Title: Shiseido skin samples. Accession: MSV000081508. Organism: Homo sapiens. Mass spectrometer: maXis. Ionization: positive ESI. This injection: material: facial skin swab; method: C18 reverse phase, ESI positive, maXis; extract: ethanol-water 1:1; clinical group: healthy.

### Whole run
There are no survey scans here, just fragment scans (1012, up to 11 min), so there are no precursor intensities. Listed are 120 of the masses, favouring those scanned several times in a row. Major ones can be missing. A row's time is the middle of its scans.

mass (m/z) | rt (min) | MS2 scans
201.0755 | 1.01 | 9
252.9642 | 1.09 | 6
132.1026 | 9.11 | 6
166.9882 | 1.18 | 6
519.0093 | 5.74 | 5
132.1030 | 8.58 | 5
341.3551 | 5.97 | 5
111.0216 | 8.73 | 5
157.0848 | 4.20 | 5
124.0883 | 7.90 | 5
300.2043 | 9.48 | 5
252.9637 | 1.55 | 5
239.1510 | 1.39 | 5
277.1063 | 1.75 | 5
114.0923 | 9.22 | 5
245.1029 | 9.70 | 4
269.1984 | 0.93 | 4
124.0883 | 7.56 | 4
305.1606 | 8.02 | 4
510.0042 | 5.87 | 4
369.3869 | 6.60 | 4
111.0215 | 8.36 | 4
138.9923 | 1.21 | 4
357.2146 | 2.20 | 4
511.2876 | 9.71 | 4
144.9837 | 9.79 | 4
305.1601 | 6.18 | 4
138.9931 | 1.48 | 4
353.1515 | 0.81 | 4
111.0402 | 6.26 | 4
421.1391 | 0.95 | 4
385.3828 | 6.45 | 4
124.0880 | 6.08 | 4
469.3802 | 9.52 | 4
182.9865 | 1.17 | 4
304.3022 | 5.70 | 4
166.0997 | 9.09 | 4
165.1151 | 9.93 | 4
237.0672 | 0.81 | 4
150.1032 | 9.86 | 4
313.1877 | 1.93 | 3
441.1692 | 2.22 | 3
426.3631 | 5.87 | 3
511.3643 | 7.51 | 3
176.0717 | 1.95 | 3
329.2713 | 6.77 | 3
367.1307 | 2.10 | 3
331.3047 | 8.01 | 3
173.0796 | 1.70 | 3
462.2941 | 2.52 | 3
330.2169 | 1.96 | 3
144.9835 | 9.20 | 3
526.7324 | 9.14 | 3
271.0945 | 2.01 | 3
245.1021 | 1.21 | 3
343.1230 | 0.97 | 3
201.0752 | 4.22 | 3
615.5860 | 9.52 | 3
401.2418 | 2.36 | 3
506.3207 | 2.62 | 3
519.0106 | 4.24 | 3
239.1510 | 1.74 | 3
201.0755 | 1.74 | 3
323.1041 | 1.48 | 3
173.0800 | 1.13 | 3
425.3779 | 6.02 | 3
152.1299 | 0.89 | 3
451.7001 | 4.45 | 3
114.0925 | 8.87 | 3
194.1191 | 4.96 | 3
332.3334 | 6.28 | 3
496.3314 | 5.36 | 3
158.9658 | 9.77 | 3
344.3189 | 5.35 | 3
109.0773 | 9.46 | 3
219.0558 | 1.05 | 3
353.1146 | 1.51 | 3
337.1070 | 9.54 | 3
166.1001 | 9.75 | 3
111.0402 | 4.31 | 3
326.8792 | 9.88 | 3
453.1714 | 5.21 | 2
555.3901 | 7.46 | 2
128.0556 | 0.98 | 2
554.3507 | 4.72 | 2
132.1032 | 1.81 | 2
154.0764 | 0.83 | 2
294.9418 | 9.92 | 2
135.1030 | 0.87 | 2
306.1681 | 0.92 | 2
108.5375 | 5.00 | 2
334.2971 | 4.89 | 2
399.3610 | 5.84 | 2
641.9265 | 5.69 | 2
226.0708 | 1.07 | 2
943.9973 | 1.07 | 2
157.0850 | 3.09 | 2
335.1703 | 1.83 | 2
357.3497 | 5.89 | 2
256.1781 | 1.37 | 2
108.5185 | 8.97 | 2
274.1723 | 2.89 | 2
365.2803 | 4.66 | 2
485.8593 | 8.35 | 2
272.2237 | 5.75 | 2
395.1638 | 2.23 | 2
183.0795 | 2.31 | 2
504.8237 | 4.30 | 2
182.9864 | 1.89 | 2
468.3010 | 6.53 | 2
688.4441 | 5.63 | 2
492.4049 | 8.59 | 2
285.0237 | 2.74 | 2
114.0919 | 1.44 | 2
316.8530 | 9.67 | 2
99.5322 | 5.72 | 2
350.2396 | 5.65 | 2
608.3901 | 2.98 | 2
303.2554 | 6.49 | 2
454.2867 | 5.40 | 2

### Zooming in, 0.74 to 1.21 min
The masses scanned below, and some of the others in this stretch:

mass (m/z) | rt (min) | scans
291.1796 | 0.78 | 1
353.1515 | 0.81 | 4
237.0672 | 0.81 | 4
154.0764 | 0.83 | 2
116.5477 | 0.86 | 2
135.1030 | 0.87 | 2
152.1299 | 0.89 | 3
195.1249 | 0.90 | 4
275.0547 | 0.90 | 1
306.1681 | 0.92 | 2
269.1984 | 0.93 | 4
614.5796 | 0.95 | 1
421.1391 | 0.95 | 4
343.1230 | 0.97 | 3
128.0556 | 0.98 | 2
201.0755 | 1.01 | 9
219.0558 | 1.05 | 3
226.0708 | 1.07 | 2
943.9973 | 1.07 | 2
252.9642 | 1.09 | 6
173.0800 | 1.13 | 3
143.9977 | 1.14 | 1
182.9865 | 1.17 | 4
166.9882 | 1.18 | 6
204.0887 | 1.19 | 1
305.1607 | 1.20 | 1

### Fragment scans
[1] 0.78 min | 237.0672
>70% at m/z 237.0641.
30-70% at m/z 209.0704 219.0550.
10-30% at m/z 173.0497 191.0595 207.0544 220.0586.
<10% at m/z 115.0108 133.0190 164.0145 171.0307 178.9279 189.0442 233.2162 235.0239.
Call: Ion C14H9N2O2+, likely [M+H]+ of C14H8N2O2; structure open. This scan alone may not settle the call.
Structure candidates for C14H8N2O2 [M+H]+, most likely first:
O=c1[nH]c2cc3c4c(cccc4c2[nH]c1=O)C=C3: 0.20
O=c1ccc2nc(O)cc3c4ccccc4n1c23: 0.08
O=c1cccc(C#CC#Cc2cccc(=O)[nH]2)[nH]1: 0.06
something else: 0.66
Assigned peaks:
191.0595 C13H7N2+ (CH2O2 lost)
207.0544 C13H7N2O+ (CH2O lost)
209.0704 C13H9N2O+ (CO lost)
237.0641 C14H9N2O2+ (precursor)

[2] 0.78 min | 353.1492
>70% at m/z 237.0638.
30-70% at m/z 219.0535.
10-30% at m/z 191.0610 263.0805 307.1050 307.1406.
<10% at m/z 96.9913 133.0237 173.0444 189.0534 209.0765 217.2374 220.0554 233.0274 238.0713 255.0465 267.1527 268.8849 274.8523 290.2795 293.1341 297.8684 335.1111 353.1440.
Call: Tentative composition C20H21N2O4+.
Assigned peaks:
96.9913 C4HO3+
133.0237 C3H5N2O4+
189.0534 C11H9O3+
191.0610 C13H7N2+
237.0638 C14H9N2O2+
263.0805 C16H11N2O2+ (C4H10O2 lost)
307.1050 C18H15N2O3+ (C2H6O lost)

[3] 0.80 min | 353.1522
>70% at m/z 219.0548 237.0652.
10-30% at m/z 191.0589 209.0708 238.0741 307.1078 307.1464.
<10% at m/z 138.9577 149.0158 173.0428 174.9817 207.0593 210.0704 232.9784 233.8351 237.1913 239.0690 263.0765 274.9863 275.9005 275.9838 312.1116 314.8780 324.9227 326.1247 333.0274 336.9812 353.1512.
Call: Tentative composition C20H21N2O4+.
Assigned peaks:
191.0589 C13H7N2+
209.0708 C13H9N2O+
237.0652 C14H9N2O2+
307.1078 C18H15N2O3+ (C2H6O lost)
307.1464 C19H19N2O2+ (CH2O2 lost)
353.1512 C20H21N2O4+ (precursor)

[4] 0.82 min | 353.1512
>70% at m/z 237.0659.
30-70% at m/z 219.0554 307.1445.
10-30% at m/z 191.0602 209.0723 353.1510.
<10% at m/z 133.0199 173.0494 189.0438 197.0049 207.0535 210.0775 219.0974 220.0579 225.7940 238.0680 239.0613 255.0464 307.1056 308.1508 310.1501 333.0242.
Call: Tentative composition C20H21N2O4+.
Assigned peaks:
191.0602 C13H7N2+
209.0723 C13H9N2O+
237.0659 C14H9N2O2+
307.1445 C19H19N2O2+ (CH2O2 lost)
353.1510 C20H21N2O4+ (precursor)

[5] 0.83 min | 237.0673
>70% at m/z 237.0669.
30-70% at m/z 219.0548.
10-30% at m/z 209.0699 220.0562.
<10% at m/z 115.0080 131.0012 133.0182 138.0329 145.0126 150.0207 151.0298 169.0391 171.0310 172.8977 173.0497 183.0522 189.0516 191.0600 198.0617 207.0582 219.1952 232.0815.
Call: Ion C14H9N2O2+, likely [M+H]+ of C14H8N2O2; structure open. This scan alone may not settle the call.
Structure candidates for C14H8N2O2 [M+H]+, most likely first:
O=c1[nH]c2cc3c4c(cccc4c2[nH]c1=O)C=C3: 0.22
O=c1ccc2nc(O)cc3c4ccccc4n1c23: 0.09
O=c1cccc(C#CC#Cc2cccc(=O)[nH]2)[nH]1: 0.07
something else: 0.62
Assigned peaks:
191.0600 C13H7N2+ (CH2O2 lost)
209.0699 C13H9N2O+ (CO lost)
237.0669 C14H9N2O2+ (precursor)

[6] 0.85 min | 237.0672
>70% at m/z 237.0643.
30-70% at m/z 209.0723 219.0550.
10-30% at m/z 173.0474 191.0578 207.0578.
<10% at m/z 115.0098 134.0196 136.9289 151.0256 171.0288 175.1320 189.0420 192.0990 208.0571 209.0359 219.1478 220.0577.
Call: Ion C14H9N2O2+, likely [M+H]+ of C14H8N2O2; structure open. This scan alone may not settle the call.
Structure candidates for C14H8N2O2 [M+H]+, most likely first:
O=c1[nH]c2cc3c4c(cccc4c2[nH]c1=O)C=C3: 0.22
O=c1ccc2nc(O)cc3c4ccccc4n1c23: 0.09
O=c1cccc(C#CC#Cc2cccc(=O)[nH]2)[nH]1: 0.07
something else: 0.62
Assigned peaks:
207.0578 C13H7N2O+ (CH2O lost)
209.0723 C13H9N2O+ (CO lost)
237.0643 C14H9N2O2+ (precursor)

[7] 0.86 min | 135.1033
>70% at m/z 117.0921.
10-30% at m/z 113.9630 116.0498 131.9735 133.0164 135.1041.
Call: Ion C6H15O3+, likely [M+H]+ of C6H14O3; structure open. This scan alone may not settle the call.
Structure candidates for C6H14O3 [M+H]+, most likely first:
Trimethylolpropane, CCC(CO)(CO)CO: 0.20
1,1'-oxydi-2-propanol, CC(O)COCC(C)O: 0.05
3-methylpentane-1,2,4-triol, CC(O)C(C)C(O)CO: 0.03
something else: 0.72
Assigned peaks:
117.0921 C6H13O2+ (H2O lost)

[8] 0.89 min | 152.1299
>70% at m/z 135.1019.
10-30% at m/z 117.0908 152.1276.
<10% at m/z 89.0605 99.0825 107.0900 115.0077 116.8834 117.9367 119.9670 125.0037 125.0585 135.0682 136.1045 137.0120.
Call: Elutes with scan 7, and the two masses fit one molecule, C6H14O3, as [M+H]+ there and [M+NH4]+ here. The ion is then C6H18NO3+.
Structure candidates for C6H14O3 [M+NH4]+, most likely first:
2-(2-Ethoxyethoxy)ethanol, CCOCCOCCO: 0.22
1,1'-oxydi-2-propanol, CC(O)COCC(C)O: 0.05
3-(3-hydroxypropoxy)propan-1-ol, OCCCOCCCO: 0.04
something else: 0.69
Assigned peaks:
117.0908 C6H13O2+ (H2O + NH3 lost)
135.1019 C6H15O3+ (NH3 lost)
152.1276 C6H18NO3+ (precursor)

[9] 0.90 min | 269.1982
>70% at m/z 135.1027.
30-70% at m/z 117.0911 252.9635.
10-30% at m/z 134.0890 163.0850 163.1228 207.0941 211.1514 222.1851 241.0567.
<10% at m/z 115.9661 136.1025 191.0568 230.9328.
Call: Appears at about the same time as scan 7, and together they fit one molecule, C6H14O3, as [M+H]+ there and [2M+H]+ here. The ion is then C12H29O6+.
Assigned peaks:
117.0911 C6H13O2+
135.1027 C6H15O3+

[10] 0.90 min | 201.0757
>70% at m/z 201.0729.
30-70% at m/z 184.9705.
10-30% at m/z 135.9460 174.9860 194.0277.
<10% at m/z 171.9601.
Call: Reads as inorganic or metal-containing ion. This scan alone may not settle the call.

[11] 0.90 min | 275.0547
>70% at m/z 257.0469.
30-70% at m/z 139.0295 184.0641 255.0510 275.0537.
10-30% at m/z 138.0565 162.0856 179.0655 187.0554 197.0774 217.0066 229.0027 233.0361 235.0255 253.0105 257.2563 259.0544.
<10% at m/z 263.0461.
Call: Tentative composition C14H11O6+. Much of the strong signal is not assigned to this ion.

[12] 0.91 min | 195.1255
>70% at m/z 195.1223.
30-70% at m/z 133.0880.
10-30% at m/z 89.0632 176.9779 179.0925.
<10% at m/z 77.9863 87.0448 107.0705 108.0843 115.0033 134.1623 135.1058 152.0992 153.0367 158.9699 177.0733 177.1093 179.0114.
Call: Losses from the precursor: C2H4O2 to 135.1058.

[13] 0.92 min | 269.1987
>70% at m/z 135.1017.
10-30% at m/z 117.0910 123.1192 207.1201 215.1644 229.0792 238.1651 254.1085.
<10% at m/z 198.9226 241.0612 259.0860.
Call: Elutes with scan 7, and together they fit one molecule, C6H14O3, as [M+H]+ there and [2M+H]+ here. That would make the ion C12H29O6+.
Assigned peaks:
117.0910 C6H13O2+
135.1017 C6H15O3+
215.1644 C12H23O3+ (3 H2O lost)

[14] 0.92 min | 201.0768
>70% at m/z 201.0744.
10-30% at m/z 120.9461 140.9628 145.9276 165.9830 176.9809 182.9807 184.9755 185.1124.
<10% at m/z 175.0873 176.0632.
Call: Reads as inorganic or metal-containing ion. This scan alone may not settle the call.

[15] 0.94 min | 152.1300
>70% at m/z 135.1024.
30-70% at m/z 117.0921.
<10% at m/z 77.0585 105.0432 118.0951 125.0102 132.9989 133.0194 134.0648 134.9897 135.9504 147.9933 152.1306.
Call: Elutes with scan 7, and together they fit one molecule, C6H14O3, as [M+H]+ there and [M+NH4]+ here. So this ion is probably C6H18NO3+.
Structure candidates for C6H14O3 [M+NH4]+, most likely first:
2-(2-Ethoxyethoxy)ethanol, CCOCCOCCO: 0.22
1,1'-oxydi-2-propanol, CC(O)COCC(C)O: 0.05
3-(3-hydroxypropoxy)propan-1-ol, OCCCOCCCO: 0.04
something else: 0.69
Assigned peaks:
117.0921 C6H13O2+ (H2O + NH3 lost)
135.1024 C6H15O3+ (NH3 lost)

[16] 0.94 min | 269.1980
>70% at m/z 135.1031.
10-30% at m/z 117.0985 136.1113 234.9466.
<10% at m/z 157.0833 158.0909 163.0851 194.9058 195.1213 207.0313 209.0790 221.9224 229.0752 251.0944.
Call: Appears at about the same time as scan 7, and together they fit one molecule, C6H14O3, as [M+H]+ there and [2M+H]+ here. That would make the ion C12H29O6+.
Assigned peaks:
135.1031 C6H15O3+
195.1213 C8H19O5+ (C4H10O lost)

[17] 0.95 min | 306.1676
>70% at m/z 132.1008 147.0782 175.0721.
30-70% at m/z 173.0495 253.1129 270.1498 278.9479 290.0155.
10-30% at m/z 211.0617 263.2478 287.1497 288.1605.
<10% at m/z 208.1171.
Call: Ion C12H24N3O6+, likely [M+H]+ of C12H23N3O6; structure open. Class: Polypeptides. This scan alone may not settle the call.
Structure candidates for C12H23N3O6 [M+H]+, most likely first:
Ser-Ser-Leu, CC(C)CC(NC(=O)C(CO)NC(=O)C(N)CO)C(=O)O: 0.14
Ser-Ser-Ile, CCC(C)C(NC(=O)C(CO)NC(=O)C(N)CO)C(=O)O: 0.11
something else: 0.75
Assigned peaks:
132.1008 C6H14NO2+
147.0782 C5H11N2O3+
175.0721 C6H11N2O4+
208.1171 C8H18NO5+ (C4H6N2O lost)

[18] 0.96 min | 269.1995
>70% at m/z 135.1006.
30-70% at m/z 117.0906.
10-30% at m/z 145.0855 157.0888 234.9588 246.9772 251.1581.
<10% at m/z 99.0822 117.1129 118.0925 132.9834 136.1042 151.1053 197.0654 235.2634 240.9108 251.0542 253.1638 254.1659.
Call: Elutes with scan 7, and the two masses fit one molecule, C6H14O3, as [M+H]+ there and [2M+H]+ here. The ion is then C12H29O6+.
Assigned peaks:
99.0822 C6H11O+
117.0906 C6H13O2+
135.1006 C6H15O3+
145.0855 C7H13O3+
253.1638 C11H25O6+ (CH4 lost)

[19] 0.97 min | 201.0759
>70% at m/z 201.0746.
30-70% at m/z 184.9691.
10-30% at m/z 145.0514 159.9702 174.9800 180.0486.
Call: Reads as inorganic or metal-containing ion. This scan alone may not settle the call.

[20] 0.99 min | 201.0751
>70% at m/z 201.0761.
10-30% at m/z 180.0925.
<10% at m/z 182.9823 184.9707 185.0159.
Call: Reads as inorganic or metal-containing ion. This scan alone may not settle the call.

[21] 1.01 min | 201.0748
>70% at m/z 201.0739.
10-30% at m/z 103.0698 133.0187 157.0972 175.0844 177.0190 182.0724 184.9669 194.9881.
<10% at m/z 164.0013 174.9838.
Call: Reads as inorganic or metal-containing ion. This scan alone may not settle the call.

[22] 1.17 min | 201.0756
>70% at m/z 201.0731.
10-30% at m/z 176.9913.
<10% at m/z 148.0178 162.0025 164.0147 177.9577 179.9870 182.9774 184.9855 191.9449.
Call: Reads as inorganic or metal-containing ion. This scan alone may not settle the call.

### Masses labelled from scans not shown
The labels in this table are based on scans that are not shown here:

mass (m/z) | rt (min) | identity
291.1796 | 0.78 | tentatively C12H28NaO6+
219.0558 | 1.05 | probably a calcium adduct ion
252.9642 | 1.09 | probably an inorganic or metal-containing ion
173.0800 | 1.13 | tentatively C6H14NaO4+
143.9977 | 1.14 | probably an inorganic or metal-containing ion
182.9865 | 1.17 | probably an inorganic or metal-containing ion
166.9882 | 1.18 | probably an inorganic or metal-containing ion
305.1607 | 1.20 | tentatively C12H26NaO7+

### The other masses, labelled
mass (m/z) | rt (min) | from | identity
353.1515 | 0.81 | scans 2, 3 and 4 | tentatively C20H21N2O4+
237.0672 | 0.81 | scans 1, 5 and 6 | probably C14H8N2O2 [M+H]+
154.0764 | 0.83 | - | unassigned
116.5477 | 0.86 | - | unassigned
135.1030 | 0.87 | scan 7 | probably C6H14O3 [M+H]+
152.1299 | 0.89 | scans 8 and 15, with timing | probably [M+NH4]+ of the molecule that gives 135.1030 (C6H14O3)
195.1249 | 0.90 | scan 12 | unassigned
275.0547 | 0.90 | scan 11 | tentatively C14H11O6+ (the spectrum may be mixed)
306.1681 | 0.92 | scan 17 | probably C12H23N3O6 [M+H]+
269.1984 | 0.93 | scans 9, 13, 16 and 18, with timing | probably [2M+H]+ of the molecule that gives 135.1030 (C6H14O3)
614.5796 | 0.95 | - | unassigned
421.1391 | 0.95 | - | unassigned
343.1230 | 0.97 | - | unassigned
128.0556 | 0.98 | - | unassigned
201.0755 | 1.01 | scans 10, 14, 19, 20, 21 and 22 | probably an inorganic or metal-containing ion
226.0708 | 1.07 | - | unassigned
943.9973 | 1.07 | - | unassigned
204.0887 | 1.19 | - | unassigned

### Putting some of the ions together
- At 0.87 min, 3 masses probably come from one molecule, C6H14O3: 135.1030 [M+H]+, 152.1299 [M+NH4]+ and 269.1984 [2M+H]+.